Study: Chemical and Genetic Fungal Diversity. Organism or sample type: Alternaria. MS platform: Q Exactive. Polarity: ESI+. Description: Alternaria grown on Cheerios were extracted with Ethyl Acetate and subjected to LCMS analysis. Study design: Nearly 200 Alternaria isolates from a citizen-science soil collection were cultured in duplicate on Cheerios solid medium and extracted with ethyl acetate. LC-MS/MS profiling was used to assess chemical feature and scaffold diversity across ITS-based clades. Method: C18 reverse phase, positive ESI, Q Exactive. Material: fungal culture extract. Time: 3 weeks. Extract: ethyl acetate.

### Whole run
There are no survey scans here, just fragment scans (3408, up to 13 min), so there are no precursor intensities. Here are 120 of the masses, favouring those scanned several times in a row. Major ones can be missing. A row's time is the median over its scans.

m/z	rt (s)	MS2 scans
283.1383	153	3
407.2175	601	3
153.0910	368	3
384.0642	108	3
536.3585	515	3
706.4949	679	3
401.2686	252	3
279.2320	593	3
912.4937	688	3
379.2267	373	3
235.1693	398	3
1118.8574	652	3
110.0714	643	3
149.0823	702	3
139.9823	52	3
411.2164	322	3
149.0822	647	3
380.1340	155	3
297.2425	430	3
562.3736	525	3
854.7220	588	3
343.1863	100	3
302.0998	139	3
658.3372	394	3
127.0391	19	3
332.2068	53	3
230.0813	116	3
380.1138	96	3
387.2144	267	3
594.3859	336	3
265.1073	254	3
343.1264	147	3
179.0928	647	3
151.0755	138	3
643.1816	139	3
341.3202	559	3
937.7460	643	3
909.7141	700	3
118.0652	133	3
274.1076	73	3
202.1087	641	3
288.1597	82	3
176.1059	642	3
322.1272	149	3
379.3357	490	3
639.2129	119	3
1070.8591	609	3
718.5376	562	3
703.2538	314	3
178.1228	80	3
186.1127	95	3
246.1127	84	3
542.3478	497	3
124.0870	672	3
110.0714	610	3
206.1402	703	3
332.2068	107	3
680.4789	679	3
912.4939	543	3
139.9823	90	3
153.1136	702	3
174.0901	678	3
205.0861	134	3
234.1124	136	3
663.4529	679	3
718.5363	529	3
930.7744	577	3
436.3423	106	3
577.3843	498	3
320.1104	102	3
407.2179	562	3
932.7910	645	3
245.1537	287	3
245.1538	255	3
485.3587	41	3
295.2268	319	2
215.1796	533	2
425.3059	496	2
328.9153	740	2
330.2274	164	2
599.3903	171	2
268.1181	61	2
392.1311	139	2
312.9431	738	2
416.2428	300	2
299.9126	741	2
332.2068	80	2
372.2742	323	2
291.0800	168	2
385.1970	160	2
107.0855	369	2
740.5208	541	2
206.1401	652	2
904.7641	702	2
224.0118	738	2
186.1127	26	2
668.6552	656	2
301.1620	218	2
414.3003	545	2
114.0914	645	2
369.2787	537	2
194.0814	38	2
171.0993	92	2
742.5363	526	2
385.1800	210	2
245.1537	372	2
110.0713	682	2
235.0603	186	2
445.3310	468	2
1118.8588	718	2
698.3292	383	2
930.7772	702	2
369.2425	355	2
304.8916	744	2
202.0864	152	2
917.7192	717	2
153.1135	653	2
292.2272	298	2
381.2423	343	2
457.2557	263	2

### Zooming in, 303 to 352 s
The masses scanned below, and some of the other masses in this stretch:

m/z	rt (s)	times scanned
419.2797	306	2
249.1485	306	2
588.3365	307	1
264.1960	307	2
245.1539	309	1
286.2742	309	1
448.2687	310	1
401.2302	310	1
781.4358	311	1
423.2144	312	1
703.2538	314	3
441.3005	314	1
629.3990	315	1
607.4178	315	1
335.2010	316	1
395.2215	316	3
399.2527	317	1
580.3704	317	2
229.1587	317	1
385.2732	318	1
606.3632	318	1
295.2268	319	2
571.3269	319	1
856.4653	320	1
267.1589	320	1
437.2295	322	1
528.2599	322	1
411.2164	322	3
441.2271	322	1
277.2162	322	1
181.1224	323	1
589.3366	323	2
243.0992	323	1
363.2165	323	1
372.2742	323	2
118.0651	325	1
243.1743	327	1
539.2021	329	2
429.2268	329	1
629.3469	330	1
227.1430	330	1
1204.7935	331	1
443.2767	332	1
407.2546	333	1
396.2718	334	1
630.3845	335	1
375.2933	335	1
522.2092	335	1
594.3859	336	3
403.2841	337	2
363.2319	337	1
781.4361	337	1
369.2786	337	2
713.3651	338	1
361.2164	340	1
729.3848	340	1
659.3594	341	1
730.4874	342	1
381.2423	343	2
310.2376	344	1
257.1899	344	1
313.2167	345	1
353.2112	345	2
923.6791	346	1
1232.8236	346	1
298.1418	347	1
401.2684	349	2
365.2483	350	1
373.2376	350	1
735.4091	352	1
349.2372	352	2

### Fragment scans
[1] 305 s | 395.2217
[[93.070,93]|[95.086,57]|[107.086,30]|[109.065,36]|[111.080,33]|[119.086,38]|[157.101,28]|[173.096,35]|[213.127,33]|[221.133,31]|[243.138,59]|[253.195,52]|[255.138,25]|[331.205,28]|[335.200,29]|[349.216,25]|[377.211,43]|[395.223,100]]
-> The ion is C25H31O4+.
Peaks:
- 395.223 C25H31O4+ (precursor)
- 377.211 C25H29O3+ (loss of H2O)
- 349.216 C24H29O2+ (loss of CH2O2)
- 335.200 C23H27O2+ (loss of C2H4O2)
- 331.205 C24H27O+ (loss of CH2O2 + H2O)
- 255.138 C17H19O2+
- 253.195 C19H25+
- 243.138 C16H19O2+
- 221.133 C17H17+
- 213.127 C15H17O+
- 173.096 C12H13O+
- 157.101 C12H13+
- 119.086 C9H11+
- 111.080 C7H11O+
- 109.065 C7H9O+
- 107.086 C8H11+
- 95.086 C7H11+
- 93.070 C7H9+

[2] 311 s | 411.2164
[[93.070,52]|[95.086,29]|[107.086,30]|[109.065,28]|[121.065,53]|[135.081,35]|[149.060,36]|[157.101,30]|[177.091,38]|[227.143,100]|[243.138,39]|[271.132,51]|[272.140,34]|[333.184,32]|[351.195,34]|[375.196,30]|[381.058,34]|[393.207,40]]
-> The ion is C25H31O5+.
Peaks:
- 393.207 C25H29O4+ (loss of H2O)
- 375.196 C25H27O3+ (loss of 2 H2O)
- 351.195 C23H27O3+ (loss of C2H4O2)
- 333.184 C23H25O2+ (loss of C2H6O3)
- 272.140 C17H20O3+•
- 271.132 C17H19O3+
- 243.138 C16H19O2+
- 227.143 C16H19O+
- 177.091 C11H13O2+
- 157.101 C12H13+
- 149.060 C9H9O2+
- 135.081 C9H11O+
- 121.065 C8H9O+
- 109.065 C7H9O+
- 107.086 C8H11+
- 95.086 C7H11+
- 93.070 C7H9+

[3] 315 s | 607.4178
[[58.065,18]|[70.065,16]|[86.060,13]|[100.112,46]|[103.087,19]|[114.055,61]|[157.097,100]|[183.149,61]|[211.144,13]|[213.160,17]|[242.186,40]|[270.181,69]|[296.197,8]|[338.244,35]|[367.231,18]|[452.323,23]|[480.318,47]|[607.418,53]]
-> C31H55N6O6+; most likely C31H54N6O6 as [M+H]+. No structure assigned.
Peaks:
- 607.418 C31H55N6O6+ (precursor)
- 480.318 C24H42N5O5+
- 452.323 C23H42N5O4+
- 367.231 C13H31N6O6+
- 338.244 C18H32N3O3+
- 296.197 C15H26N3O3+
- 270.181 C13H24N3O3+
- 242.186 C12H24N3O2+
- 213.160 C11H21N2O2+
- 211.144 C11H19N2O2+
- 183.149 C10H19N2O+
- 157.097 C7H13N2O2+
- 114.055 C5H8NO2+
- 103.087 C4H11N2O+
- 100.112 C6H14N+
- 86.060 C4H8NO+
- 70.065 C4H8N+
- 58.065 C3H8N+

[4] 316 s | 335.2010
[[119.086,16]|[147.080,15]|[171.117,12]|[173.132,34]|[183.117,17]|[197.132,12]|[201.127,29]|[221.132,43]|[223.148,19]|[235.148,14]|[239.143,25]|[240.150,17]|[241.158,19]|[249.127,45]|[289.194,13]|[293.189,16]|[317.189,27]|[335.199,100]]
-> The ion is best explained as C23H27O2+.
Peaks:
- 335.199 C23H27O2+ (precursor)
- 317.189 C23H25O+ (loss of H2O)
- 293.189 C21H25O+ (loss of C2H2O)
- 289.194 C22H25+ (loss of CH2O2)
- 249.127 C18H17O+ (loss of C5H10O)
- 241.158 C17H21O+ (loss of C6H6O)
- 240.150 C17H20O+•
- 239.143 C17H19O+ (loss of C6H8O)
- 235.148 C18H19+
- 223.148 C17H19+
- 221.132 C17H17+
- 201.127 C14H17O+
- 197.132 C15H17+
- 183.117 C14H15+
- 173.132 C13H17+
- 171.117 C13H15+
- 147.080 C10H11O+
- 119.086 C9H11+

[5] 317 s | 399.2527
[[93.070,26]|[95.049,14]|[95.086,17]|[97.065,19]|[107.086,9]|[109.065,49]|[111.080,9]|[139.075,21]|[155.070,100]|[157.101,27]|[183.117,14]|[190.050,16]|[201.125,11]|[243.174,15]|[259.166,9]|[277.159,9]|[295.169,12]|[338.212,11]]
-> The ion is C25H35O4+.
Peaks:
- 295.169 C20H23O2+
- 243.174 C17H23O+
- 183.117 C14H15+
- 157.101 C12H13+
- 155.070 C8H11O3+
- 139.075 C8H11O2+
- 111.080 C7H11O+
- 109.065 C7H9O+
- 107.086 C8H11+
- 97.065 C6H9O+
- 95.086 C7H11+
- 95.049 C6H7O+
- 93.070 C7H9+

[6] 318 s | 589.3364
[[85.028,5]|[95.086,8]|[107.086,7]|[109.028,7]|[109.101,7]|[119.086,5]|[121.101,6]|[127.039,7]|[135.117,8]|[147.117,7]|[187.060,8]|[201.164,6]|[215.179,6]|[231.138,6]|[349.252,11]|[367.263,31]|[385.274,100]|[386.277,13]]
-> C33H49O9+; most likely C33H48O9 as [M+H]+. No structure assigned.
Peaks:
- 385.274 C25H37O3+
- 367.263 C25H35O2+
- 349.252 C25H33O+
- 231.138 C15H19O2+
- 215.179 C16H23+
- 201.164 C15H21+
- 187.060 C8H11O5+
- 147.117 C11H15+
- 135.117 C10H15+
- 127.039 C6H7O3+
- 121.101 C9H13+
- 119.086 C9H11+
- 109.101 C8H13+
- 109.028 C6H5O2+
- 107.086 C8H11+
- 95.086 C7H11+
- 85.028 C4H5O2+

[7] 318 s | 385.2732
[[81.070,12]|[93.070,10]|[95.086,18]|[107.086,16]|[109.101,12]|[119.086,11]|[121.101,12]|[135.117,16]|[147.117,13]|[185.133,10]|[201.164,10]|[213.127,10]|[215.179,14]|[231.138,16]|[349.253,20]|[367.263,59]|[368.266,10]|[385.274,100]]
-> The ion is C25H37O3+.
Peaks:
- 385.274 C25H37O3+ (precursor)
- 367.263 C25H35O2+ (loss of H2O)
- 349.253 C25H33O+ (loss of 2 H2O)
- 231.138 C15H19O2+
- 215.179 C16H23+
- 213.127 C15H17O+
- 201.164 C15H21+
- 185.133 C14H17+
- 147.117 C11H15+
- 135.117 C10H15+
- 121.101 C9H13+
- 119.086 C9H11+
- 109.101 C8H13+
- 107.086 C8H11+
- 95.086 C7H11+
- 93.070 C7H9+
- 81.070 C6H9+

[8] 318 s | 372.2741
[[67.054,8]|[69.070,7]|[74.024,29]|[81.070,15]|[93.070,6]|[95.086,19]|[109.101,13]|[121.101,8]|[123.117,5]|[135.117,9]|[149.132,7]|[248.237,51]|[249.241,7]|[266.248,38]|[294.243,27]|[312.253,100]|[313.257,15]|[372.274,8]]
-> The ion is C20H38NO5+. Likely class: Carboxylic acids and derivatives.
Peaks:
- 372.274 C20H38NO5+ (precursor)
- 312.253 C18H34NO3+ (loss of C2H4O2)
- 294.243 C18H32NO2+ (loss of C2H6O3)
- 266.248 C17H32NO+
- 248.237 C17H30N+
- 149.132 C11H17+
- 135.117 C10H15+
- 123.117 C9H15+
- 121.101 C9H13+
- 109.101 C8H13+
- 95.086 C7H11+
- 93.070 C7H9+
- 81.070 C6H9+
- 74.024 C2H4NO2+
- 69.070 C5H9+
- 67.054 C5H7+

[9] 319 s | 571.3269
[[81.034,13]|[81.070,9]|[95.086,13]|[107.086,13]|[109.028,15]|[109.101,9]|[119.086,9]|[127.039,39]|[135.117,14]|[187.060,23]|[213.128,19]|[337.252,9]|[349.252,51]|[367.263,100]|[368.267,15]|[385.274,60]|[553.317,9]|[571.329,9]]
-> Elutes with scan 6, and the two masses fit one molecule, C33H48O9, as [M+H]+ there and [M+H-H2O]+ here. That would make the ion C33H47O8+.
Peaks:
- 571.329 C33H47O8+ (precursor)
- 553.317 C33H45O7+ (loss of H2O)
- 385.274 C25H37O3+
- 367.263 C25H35O2+
- 349.252 C25H33O+
- 337.252 C24H33O+
- 213.128 C15H17O+
- 187.060 C8H11O5+
- 135.117 C10H15+
- 127.039 C6H7O3+
- 119.086 C9H11+
- 109.101 C8H13+
- 109.028 C6H5O2+
- 107.086 C8H11+
- 95.086 C7H11+
- 81.070 C6H9+
- 81.034 C5H5O+

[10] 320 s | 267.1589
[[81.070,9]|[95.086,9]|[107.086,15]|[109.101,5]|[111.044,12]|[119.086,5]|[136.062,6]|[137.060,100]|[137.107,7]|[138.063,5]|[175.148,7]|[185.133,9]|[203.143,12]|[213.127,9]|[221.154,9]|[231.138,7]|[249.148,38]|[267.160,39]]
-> The ion is C15H23O4+.
Peaks:
- 267.160 C15H23O4+ (precursor)
- 249.148 C15H21O3+ (loss of H2O)
- 231.138 C15H19O2+ (loss of 2 H2O)
- 221.154 C14H21O2+ (loss of CH2O2)
- 213.127 C15H17O+ (loss of 3 H2O)
- 203.143 C14H19O+ (loss of CH2O2 + H2O)
- 185.133 C14H17+
- 175.148 C13H19+ (loss of C2H4O4)
- 137.060 C8H9O2+
- 119.086 C9H11+
- 111.044 C6H7O2+
- 109.101 C8H13+
- 107.086 C8H11+
- 95.086 C7H11+
- 81.070 C6H9+

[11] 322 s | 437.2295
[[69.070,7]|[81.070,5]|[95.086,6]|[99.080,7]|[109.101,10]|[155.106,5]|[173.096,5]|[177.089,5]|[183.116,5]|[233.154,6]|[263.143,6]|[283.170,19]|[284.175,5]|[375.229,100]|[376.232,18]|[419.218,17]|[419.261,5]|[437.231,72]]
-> C25H34NaO5+; most likely C25H34O5 as [M+Na]+. No structure assigned.
Peaks:
- 437.231 C25H34NaO5+ (precursor)
- 419.218 C25H32NaO4+ (loss of H2O)
- 375.229 C24H32NaO2+ (loss of CH2O3)
- 283.170 C19H23O2+
- 263.143 C19H19O+
- 233.154 C15H21O2+
- 183.116 C14H15+
- 177.089 C9H14NaO2+
- 173.096 C12H13O+
- 155.106 C9H15O2+
- 109.101 C8H13+
- 99.080 C6H11O+
- 95.086 C7H11+
- 81.070 C6H9+
- 69.070 C5H9+

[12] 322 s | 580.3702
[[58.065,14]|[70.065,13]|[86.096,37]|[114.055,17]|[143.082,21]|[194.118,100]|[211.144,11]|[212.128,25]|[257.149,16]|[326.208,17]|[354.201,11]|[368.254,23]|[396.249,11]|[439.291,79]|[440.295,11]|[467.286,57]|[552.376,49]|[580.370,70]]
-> [M+H]+ of C29H49N5O7. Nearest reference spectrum destruxin B2, N1(C)C(=O)C(C(C)C)N(C)C(=O)C(C(C)C)NC(=O)C2CCCN2C(=O)C(CC(C)C)OC(=O)CCNC(=O)C1C; the fit is partial, so an isomer is as likely. Class: Organic acids and derivatives > Peptidomimetics.
Peaks:
- 580.370 C29H50N5O7+ (precursor)
- 467.286 C23H39N4O6+
- 439.291 C22H39N4O5+
- 368.254 C19H34N3O4+
- 212.128 C11H18NO3+
- 211.144 C11H19N2O2+
- 194.118 C11H16NO2+
- 114.055 C5H8NO2+
- 86.096 C5H12N+
- 70.065 C4H8N+
- 58.065 C3H8N+

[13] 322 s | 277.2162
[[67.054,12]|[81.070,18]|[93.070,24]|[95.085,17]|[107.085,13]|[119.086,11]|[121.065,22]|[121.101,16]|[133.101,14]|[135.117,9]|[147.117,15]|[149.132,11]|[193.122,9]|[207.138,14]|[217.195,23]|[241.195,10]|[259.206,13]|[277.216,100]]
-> The ion is C18H29O2+. Likely class: Fatty Acyls.
Peaks:
- 277.216 C18H29O2+ (precursor)
- 259.206 C18H27O+ (loss of H2O)
- 241.195 C18H25+ (loss of 2 H2O)
- 217.195 C16H25+ (loss of C2H4O2)
- 207.138 C13H19O2+ (loss of C5H10)
- 193.122 C12H17O2+ (loss of C6H12)
- 149.132 C11H17+
- 147.117 C11H15+
- 135.117 C10H15+
- 133.101 C10H13+
- 121.101 C9H13+
- 121.065 C8H9O+
- 119.086 C9H11+
- 107.085 C8H11+
- 95.085 C7H11+
- 93.070 C7H9+
- 81.070 C6H9+
- 67.054 C5H7+

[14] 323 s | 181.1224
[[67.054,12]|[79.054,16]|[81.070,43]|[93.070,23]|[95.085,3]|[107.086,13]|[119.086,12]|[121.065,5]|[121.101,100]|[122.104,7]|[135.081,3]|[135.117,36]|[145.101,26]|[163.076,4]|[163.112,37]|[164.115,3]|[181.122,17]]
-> C11H17O2+; most likely C11H16O2 as [M+H]+. No structure assigned.
Peaks:
- 181.122 C11H17O2+ (precursor)
- 163.112 C11H15O+ (loss of H2O)
- 145.101 C11H13+ (loss of 2 H2O)
- 135.117 C10H15+ (loss of CH2O2)
- 121.101 C9H13+ (loss of C2H4O2)
- 121.065 C8H9O+ (loss of C3H8O)
- 119.086 C9H11+ (loss of C2H6O2)
- 107.086 C8H11+ (loss of C3H6O2)
- 93.070 C7H9+ (loss of C4H8O2)
- 81.070 C6H9+
- 79.054 C6H7+
- 67.054 C5H7+

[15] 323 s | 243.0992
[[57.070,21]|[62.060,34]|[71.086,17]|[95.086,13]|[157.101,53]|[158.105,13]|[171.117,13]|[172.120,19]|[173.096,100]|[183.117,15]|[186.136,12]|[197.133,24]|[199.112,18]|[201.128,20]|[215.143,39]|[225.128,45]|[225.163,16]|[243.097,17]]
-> Ion formula probably C13H16NaO3+.

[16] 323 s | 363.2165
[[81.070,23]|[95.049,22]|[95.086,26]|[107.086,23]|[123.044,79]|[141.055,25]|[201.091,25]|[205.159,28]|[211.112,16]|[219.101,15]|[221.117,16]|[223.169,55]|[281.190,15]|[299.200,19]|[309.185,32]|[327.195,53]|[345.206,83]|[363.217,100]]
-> The ion is C21H31O5+. Likely class: Prenol lipids.
Peaks:
- 363.217 C21H31O5+ (precursor)
- 345.206 C21H29O4+ (loss of H2O)
- 327.195 C21H27O3+ (loss of 2 H2O)
- 309.185 C21H25O2+ (loss of 3 H2O)
- 299.200 C20H27O2+ (loss of CH2O2 + H2O)
- 281.190 C20H25O+
- 223.169 C14H23O2+
- 221.117 C13H17O3+
- 219.101 C13H15O3+
- 205.159 C14H21O+
- 201.091 C13H13O2+
- 141.055 C7H9O3+
- 123.044 C7H7O2+
- 107.086 C8H11+
- 95.086 C7H11+
- 95.049 C6H7O+
- 81.070 C6H9+

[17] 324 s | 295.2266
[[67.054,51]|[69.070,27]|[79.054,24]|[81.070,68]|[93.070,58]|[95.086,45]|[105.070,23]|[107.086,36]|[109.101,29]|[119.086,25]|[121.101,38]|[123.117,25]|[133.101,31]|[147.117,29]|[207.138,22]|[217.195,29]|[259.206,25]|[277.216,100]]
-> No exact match. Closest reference: FA 18:3 ([M+H-H2O]+ 261.2213), shifted by +34.0055 (+H2O2). (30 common, 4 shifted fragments) Ion formula C18H31O3+. Reads as two hydroxyls across a double bond. Treat the relationship as a lead only.
Peaks:
- 277.216 C18H29O2+ (loss of H2O)
- 217.195 C16H25+ (loss of C2H6O3)
- 207.138 C13H19O2+ (loss of C5H12O)
- 147.117 C11H15+
- 133.101 C10H13+
- 123.117 C9H15+
- 121.101 C9H13+
- 119.086 C9H11+
- 109.101 C8H13+
- 107.086 C8H11+
- 105.070 C8H9+
- 95.086 C7H11+
- 93.070 C7H9+
- 81.070 C6H9+
- 79.054 C6H7+
- 69.070 C5H9+
- 67.054 C5H7+

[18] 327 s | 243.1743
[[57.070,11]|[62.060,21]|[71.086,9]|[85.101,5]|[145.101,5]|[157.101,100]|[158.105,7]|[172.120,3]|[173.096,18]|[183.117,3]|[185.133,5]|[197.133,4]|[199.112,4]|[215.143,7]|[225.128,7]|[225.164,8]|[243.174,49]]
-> The ion is C17H23O+.
Peaks:
- 243.174 C17H23O+ (precursor)
- 225.164 C17H21+ (loss of H2O)
- 215.143 C15H19O+ (loss of C2H4)
- 185.133 C14H17+ (loss of C3H6O)
- 173.096 C12H13O+ (loss of C5H10)
- 157.101 C12H13+ (loss of C5H10O)
- 145.101 C11H13+ (loss of C6H10O)
- 85.101 C6H13+
- 71.086 C5H11+
- 57.070 C4H9+

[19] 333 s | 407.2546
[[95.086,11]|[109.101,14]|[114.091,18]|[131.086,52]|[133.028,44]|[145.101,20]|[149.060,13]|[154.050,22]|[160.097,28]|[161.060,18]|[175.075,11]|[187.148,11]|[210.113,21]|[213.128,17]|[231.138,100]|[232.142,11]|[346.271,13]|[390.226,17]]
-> The ion is C22H35N2O5+.
Peaks:
- 390.226 C22H32NO5+ (loss of NH3)
- 231.138 C15H19O2+
- 213.128 C15H17O+
- 210.113 C11H16NO3+
- 187.148 C14H19+
- 175.075 C11H11O2+
- 161.060 C10H9O2+
- 160.097 C7H14NO3+
- 154.050 C7H8NO3+
- 149.060 C9H9O2+
- 145.101 C11H13+
- 133.028 C8H5O2+
- 131.086 C10H11+
- 114.091 C6H12NO+
- 109.101 C8H13+
- 95.086 C7H11+

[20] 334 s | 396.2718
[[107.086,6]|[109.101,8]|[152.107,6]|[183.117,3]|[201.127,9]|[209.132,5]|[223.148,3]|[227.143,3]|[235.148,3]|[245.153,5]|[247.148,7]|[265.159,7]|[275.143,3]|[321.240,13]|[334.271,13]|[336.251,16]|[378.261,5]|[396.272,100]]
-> C20H39NNaO5+; most likely C20H39NO5 as [M+Na]+. No structure assigned.
Peaks:
- 396.272 C20H39NNaO5+ (precursor)
- 378.261 C20H37NNaO4+ (loss of H2O)
- 336.251 C18H35NNaO3+ (loss of C2H4O2)
- 334.271 C19H37NNaO2+ (loss of CH2O3)
- 321.240 C18H34NaO3+ (loss of C2H5NO2)
- 209.132 C16H17+
- 201.127 C14H17O+
- 183.117 C14H15+
- 152.107 C9H14NO+
- 109.101 C8H13+
- 107.086 C8H11+

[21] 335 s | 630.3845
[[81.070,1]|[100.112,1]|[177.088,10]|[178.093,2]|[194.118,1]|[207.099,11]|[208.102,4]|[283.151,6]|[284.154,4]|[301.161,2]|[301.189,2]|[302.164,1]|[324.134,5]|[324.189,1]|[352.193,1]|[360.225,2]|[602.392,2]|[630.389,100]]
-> Fragments with one fitting formula: 100.112 C6H14N+, 81.070 C6H9+. No confident formula. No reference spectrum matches.

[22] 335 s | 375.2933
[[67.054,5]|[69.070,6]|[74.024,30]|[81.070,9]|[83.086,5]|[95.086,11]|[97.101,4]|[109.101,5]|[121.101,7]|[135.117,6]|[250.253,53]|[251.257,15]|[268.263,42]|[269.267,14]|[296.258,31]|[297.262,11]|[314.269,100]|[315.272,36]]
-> Ion formula probably C20H40NO5+. The selected precursor is its M+1 isotope peak.

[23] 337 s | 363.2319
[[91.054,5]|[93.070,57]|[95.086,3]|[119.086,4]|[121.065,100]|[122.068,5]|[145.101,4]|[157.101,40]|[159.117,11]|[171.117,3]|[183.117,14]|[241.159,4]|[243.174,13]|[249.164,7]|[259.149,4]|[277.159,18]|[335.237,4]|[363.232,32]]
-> Ion formula probably C25H31O2+.
Peaks:
- 363.232 C25H31O2+ (precursor)
- 335.237 C24H31O+ (loss of CO)
- 277.159 C20H21O+ (loss of C5H10O)
- 249.164 C19H21+
- 243.174 C17H23O+
- 241.159 C17H21O+
- 183.117 C14H15+
- 159.117 C12H15+
- 157.101 C12H13+
- 121.065 C8H9O+
- 93.070 C7H9+
- 91.054 C7H7+

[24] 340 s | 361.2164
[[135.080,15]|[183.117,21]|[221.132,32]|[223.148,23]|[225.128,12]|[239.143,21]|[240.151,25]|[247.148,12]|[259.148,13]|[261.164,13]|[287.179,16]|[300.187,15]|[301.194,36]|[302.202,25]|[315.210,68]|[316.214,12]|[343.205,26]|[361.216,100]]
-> Ion formula probably C25H29O2+.
Peaks:
- 361.216 C25H29O2+ (precursor)
- 343.205 C25H27O+ (loss of H2O)
- 315.210 C24H27+ (loss of CH2O2)
- 302.202 C23H26+•
- 301.194 C23H25+ (loss of C2H4O2)
- 300.187 C23H24+•
- 287.179 C22H23+ (loss of C3H6O2)
- 261.164 C20H21+
- 259.148 C20H19+
- 247.148 C19H19+
- 240.151 C17H20O+•
- 239.143 C17H19O+
- 225.128 C16H17O+
- 223.148 C17H19+
- 221.132 C17H17+
- 183.117 C14H15+
- 135.080 C9H11O+

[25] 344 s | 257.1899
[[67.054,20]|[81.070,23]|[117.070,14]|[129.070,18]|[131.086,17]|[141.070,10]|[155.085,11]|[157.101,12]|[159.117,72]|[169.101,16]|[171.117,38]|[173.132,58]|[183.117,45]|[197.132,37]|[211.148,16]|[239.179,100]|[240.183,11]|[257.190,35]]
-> The ion is C18H25O+.
Peaks:
- 257.190 C18H25O+ (precursor)
- 239.179 C18H23+ (loss of H2O)
- 211.148 C16H19+ (loss of C2H6O)
- 197.132 C15H17+ (loss of C3H8O)
- 183.117 C14H15+ (loss of C4H10O)
- 173.132 C13H17+ (loss of C5H8O)
- 171.117 C13H15+ (loss of C5H10O)
- 169.101 C13H13+ (loss of C5H12O)
- 159.117 C12H15+ (loss of C6H10O)
- 157.101 C12H13+
- 155.085 C12H11+
- 141.070 C11H9+
- 131.086 C10H11+
- 129.070 C10H9+
- 117.070 C9H9+
- 81.070 C6H9+
- 67.054 C5H7+

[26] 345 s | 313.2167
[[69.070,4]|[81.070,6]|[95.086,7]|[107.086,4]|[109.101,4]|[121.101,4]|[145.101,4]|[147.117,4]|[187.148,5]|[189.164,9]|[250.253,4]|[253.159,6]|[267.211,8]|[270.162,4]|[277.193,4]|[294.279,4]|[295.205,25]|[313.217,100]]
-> The ion is C21H29O2+.
Peaks:
- 313.217 C21H29O2+ (precursor)
- 295.205 C21H27O+ (loss of H2O)
- 270.162 C18H22O2+•
- 267.211 C20H27+ (loss of CH2O2)
- 253.159 C18H21O+ (loss of C3H8O)
- 189.164 C14H21+
- 187.148 C14H19+
- 147.117 C11H15+
- 145.101 C11H13+
- 121.101 C9H13+
- 109.101 C8H13+
- 107.086 C8H11+
- 95.086 C7H11+
- 81.070 C6H9+
- 69.070 C5H9+

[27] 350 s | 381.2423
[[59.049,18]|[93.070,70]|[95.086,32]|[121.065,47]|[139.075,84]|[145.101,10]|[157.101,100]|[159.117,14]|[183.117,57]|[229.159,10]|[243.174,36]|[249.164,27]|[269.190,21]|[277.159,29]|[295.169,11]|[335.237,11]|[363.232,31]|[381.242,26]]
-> The ion is C25H33O3+.
Peaks:
- 381.242 C25H33O3+ (precursor)
- 363.232 C25H31O2+ (loss of H2O)
- 335.237 C24H31O+ (loss of CH2O2)
- 295.169 C20H23O2+ (loss of C5H10O)
- 277.159 C20H21O+
- 269.190 C19H25O+
- 249.164 C19H21+
- 243.174 C17H23O+
- 229.159 C16H21O+
- 183.117 C14H15+
- 159.117 C12H15+
- 157.101 C12H13+
- 145.101 C11H13+
- 139.075 C8H11O2+
- 121.065 C8H9O+
- 95.086 C7H11+
- 93.070 C7H9+
- 59.049 C3H7O+

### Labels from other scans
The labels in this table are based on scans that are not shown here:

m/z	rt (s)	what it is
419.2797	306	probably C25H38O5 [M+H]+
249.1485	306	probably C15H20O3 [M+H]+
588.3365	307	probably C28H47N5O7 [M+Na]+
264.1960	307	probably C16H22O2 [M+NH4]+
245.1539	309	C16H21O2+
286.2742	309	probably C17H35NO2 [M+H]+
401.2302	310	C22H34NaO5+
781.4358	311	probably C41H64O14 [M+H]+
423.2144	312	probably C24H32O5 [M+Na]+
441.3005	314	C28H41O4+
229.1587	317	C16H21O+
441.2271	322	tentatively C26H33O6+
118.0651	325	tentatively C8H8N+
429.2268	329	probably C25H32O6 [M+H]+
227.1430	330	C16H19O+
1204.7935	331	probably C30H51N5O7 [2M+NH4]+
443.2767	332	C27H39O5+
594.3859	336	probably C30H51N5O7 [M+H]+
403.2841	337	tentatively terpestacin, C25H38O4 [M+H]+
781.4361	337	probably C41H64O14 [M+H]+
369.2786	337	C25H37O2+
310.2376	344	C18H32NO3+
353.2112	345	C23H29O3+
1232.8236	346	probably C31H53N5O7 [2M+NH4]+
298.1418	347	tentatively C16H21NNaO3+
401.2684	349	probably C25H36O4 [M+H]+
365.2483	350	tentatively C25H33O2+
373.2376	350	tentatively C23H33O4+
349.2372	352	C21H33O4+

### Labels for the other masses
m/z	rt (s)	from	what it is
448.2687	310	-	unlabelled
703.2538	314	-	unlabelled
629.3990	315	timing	probably [M+Na]+ of the molecule that gives 607.4178 (C31H54N6O6)
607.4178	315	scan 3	probably C31H54N6O6 [M+H]+
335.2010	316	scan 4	C23H27O2+
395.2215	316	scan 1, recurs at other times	C25H31O4+ (perhaps background, or a peak's tail)
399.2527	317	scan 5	C25H35O4+
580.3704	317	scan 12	tentatively destruxin B2 or an isomer, C29H49N5O7 [M+H]+
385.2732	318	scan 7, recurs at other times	C25H37O3+ (perhaps background, or a peak's tail)
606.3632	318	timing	probably [M+NH4]+ of the molecule that gives 589.3366 (C33H48O9)
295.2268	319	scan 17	C18H31O3+
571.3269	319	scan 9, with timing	probably [M+H-H2O]+ of the molecule that gives 589.3366 (C33H48O9)
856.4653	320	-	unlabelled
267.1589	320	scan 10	C15H23O4+
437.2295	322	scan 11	probably C25H34O5 [M+Na]+
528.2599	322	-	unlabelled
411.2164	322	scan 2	C25H31O5+
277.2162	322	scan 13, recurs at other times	C18H29O2+ (perhaps background, or a peak's tail)
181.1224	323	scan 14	probably C11H16O2 [M+H]+
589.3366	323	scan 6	probably C33H48O9 [M+H]+
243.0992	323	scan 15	tentatively C13H16NaO3+
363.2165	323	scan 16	C21H31O5+
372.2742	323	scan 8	C20H38NO5+
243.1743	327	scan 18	C17H23O+
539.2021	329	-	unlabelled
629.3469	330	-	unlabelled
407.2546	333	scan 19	C22H35N2O5+
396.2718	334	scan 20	probably C20H39NO5 [M+Na]+
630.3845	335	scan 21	unlabelled
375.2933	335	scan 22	perhaps an isotope peak of C20H40NO5+
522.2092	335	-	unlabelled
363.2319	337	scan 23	tentatively C25H31O2+
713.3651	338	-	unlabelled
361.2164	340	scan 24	tentatively C25H29O2+
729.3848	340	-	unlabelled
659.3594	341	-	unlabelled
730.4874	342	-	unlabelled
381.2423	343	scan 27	C25H33O3+
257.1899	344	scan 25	C18H25O+
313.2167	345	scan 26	C21H29O2+
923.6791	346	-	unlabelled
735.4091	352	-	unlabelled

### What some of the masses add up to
- At 315 s, 2 masses probably come from one molecule, C31H54N6O6: 607.4178 [M+H]+ and 629.3990 [M+Na]+.
- At 323 s, 3 masses probably come from one molecule, C33H48O9: 589.3366 [M+H]+, 606.3632 [M+NH4]+ and 571.3269 [M+H-H2O]+.